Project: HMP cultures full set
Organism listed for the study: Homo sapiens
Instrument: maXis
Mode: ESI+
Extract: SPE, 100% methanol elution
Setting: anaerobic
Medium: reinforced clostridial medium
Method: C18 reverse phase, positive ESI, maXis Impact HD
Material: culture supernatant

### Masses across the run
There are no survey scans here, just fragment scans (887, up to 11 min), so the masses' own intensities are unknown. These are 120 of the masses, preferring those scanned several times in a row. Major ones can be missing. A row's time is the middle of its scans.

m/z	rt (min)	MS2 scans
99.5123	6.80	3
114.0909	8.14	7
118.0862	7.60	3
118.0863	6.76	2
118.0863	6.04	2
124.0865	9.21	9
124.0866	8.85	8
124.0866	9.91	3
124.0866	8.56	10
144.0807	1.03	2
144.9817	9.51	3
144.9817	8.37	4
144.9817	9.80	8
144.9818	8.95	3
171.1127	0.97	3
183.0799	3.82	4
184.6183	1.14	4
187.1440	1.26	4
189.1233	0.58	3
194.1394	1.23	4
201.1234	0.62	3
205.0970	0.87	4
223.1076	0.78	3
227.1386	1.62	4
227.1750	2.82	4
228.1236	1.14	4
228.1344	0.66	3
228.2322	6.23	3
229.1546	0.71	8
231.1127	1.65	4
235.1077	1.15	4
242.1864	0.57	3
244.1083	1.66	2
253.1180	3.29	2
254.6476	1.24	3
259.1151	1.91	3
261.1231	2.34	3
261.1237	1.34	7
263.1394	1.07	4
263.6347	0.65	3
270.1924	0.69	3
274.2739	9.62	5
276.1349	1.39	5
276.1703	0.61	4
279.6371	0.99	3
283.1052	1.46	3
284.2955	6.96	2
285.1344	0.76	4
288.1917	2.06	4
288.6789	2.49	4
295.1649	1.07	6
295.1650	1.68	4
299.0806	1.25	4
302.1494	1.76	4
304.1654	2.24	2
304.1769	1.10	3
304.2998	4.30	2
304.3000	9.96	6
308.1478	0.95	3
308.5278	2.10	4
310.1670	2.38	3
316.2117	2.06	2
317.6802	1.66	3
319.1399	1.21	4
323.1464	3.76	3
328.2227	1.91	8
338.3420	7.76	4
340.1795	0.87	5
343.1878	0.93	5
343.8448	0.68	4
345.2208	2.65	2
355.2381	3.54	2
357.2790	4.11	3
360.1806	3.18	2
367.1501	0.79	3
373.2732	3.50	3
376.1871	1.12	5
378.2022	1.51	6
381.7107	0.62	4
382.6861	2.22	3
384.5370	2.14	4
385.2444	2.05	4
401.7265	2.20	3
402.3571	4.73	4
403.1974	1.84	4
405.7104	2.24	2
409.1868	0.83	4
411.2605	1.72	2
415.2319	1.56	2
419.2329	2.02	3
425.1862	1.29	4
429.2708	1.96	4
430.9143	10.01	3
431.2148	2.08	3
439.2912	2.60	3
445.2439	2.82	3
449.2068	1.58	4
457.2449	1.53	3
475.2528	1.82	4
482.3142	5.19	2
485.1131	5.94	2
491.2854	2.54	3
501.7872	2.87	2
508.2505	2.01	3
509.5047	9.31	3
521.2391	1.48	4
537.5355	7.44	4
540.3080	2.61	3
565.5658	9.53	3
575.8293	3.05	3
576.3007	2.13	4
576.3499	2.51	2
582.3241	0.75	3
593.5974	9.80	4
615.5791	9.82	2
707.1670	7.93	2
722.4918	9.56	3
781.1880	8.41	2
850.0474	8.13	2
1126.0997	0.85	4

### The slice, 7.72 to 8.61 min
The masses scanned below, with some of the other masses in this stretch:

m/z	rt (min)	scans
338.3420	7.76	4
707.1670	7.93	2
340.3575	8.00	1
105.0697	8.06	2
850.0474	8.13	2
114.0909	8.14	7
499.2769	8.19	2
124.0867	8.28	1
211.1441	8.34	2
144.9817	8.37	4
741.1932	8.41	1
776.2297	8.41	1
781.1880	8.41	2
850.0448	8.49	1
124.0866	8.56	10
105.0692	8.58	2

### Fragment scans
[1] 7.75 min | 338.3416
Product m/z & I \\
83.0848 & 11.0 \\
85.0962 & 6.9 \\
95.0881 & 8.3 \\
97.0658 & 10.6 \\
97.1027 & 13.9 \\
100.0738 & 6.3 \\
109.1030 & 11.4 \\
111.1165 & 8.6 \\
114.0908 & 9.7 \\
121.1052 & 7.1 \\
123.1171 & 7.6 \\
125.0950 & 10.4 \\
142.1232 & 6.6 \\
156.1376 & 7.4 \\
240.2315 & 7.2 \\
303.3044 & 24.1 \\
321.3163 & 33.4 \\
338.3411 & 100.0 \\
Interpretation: Tentatively the lipid FA 22:1 amide (C22H43NO, [M+H]+).
Annotated peaks:
  338.3411: C22H44NO+ precursor
  321.3163: C22H41O+ (loss of NH3)
  303.3044: C22H39+ (loss of H2O + NH3)
  240.2315: C15H30NO+ (loss of C7H14)
  156.1376: C9H18NO+ (loss of C13H26)
  142.1232: C8H16NO+ (loss of C14H28)
  125.0950: C8H13O+
  123.1171: C9H15+
  114.0908: C6H12NO+
  111.1165: C8H15+
  97.0658: C6H9O+
  83.0848: C6H11+

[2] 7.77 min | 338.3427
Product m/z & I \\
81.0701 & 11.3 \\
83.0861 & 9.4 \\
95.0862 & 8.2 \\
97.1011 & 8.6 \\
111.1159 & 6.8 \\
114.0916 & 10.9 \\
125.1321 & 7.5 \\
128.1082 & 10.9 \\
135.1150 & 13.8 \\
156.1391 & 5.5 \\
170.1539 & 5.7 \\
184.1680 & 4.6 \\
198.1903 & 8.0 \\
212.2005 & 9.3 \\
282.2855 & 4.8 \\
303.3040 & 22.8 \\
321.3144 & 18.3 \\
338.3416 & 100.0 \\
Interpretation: Tentatively the lipid FA 22:1 amide (C22H43NO, [M+H]+).
Annotated peaks:
  338.3416: C22H44NO+ precursor
  321.3144: C22H41O+ (loss of NH3)
  303.3040: C22H39+ (loss of H2O + NH3)
  212.2005: C13H26NO+ (loss of C9H18)
  184.1680: C11H22NO+ (loss of C11H22)
  170.1539: C10H20NO+ (loss of C12H24)
  156.1391: C9H18NO+ (loss of C13H26)
  125.1321: C9H17+
  114.0916: C6H12NO+
  111.1159: C8H15+
  97.1011: C7H13+
  95.0862: C7H11+
  83.0861: C6H11+
  81.0701: C6H9+

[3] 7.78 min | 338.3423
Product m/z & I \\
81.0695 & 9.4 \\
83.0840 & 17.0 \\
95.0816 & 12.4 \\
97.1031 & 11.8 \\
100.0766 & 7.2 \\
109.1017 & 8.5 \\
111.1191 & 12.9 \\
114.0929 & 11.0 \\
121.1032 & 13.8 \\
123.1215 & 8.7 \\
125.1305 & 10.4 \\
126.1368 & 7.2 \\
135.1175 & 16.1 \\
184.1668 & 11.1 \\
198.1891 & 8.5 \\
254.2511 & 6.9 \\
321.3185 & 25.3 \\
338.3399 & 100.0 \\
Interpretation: The ion is C22H44NO+.

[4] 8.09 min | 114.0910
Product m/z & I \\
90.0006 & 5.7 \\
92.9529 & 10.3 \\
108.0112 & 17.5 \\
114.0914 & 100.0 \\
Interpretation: The ion is C6H12NO+.

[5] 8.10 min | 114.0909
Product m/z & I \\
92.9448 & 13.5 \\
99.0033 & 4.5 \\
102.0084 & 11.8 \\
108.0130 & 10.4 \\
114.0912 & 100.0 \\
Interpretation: Tentative composition C6H12NO+. This scan alone may not settle the call.

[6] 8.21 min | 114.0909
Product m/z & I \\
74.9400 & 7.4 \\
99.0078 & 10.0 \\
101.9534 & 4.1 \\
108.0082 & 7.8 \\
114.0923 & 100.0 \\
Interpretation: Tentative composition C6H12NO+.

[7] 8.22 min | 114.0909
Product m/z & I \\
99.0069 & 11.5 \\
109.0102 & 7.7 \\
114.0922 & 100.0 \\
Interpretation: The ion is C6H12NO+. This scan alone may not settle the call.

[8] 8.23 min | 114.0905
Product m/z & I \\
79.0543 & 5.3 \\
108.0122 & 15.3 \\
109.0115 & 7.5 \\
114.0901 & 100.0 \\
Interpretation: The ion is C6H12NO+. This scan alone may not settle the call.

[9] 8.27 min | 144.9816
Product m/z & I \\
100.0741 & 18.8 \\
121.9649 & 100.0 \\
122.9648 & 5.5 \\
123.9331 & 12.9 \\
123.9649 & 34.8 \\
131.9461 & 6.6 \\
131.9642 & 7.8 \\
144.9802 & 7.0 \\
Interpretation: Reads as inorganic or metal-containing ion.

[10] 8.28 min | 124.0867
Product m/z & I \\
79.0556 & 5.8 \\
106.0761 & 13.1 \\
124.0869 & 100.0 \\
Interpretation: The ion is C6H10N3+. This scan alone may not settle the call.

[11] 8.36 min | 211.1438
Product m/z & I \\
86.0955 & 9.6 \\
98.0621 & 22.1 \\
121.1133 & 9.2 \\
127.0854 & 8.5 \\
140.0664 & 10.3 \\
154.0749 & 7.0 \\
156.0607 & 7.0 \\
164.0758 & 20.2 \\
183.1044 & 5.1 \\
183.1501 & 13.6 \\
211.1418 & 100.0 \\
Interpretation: Likely formula C11H18N2O2 ([M+H]+, ion C11H19N2O2+).

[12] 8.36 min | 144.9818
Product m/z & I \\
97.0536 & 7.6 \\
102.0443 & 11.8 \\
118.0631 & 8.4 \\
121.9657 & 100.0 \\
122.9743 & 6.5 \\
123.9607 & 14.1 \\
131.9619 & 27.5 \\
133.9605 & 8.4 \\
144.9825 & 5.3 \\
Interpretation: Reads as inorganic or metal-containing ion.

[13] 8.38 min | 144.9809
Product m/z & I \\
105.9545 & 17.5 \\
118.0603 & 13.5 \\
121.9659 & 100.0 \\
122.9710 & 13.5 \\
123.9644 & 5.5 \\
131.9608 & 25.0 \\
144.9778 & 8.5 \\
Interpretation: Reads as inorganic or metal-containing ion.

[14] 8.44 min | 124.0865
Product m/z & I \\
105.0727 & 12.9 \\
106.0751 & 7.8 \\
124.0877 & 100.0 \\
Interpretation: The ion is C6H10N3+. This scan alone may not settle the call.

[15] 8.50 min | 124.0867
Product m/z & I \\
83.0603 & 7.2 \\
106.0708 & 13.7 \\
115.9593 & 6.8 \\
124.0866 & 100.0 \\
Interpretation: Tentative composition C6H10N3+.

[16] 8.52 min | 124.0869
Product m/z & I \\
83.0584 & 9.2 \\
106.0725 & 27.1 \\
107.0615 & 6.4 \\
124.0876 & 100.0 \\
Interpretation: Tentative composition C6H10N3+. This scan alone may not settle the call.

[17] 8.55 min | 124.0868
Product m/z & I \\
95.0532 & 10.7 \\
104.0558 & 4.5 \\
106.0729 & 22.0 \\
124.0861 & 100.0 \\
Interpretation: Likely formula C6H9N3 ([M+H]+, ion C6H10N3+).

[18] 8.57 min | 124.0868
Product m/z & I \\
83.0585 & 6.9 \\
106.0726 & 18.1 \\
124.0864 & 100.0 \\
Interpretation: The ion is C6H10N3+. This scan alone may not settle the call.

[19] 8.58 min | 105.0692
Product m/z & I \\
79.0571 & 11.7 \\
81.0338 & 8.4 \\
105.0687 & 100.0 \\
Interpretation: Tentative composition C8H9+. This scan alone may not settle the call.

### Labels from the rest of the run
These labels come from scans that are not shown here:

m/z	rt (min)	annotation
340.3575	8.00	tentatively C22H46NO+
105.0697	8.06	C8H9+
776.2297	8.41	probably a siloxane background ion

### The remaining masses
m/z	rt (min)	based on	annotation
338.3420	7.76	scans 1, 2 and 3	tentatively FA 22:1 amide, C22H43NO [M+H]+, usually a lab contaminant
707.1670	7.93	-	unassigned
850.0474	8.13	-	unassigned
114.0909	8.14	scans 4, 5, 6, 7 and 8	probably C6H12NO+
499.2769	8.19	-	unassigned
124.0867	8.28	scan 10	probably C6H10N3+
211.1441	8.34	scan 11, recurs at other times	probably C11H18N2O2 [M+H]+ (perhaps background, or a peak's tail)
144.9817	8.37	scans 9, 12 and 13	probably an inorganic or metal-containing ion
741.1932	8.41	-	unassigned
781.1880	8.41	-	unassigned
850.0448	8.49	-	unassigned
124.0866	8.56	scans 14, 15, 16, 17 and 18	probably C6H9N3 [M+H]+
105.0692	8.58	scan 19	tentatively C8H9+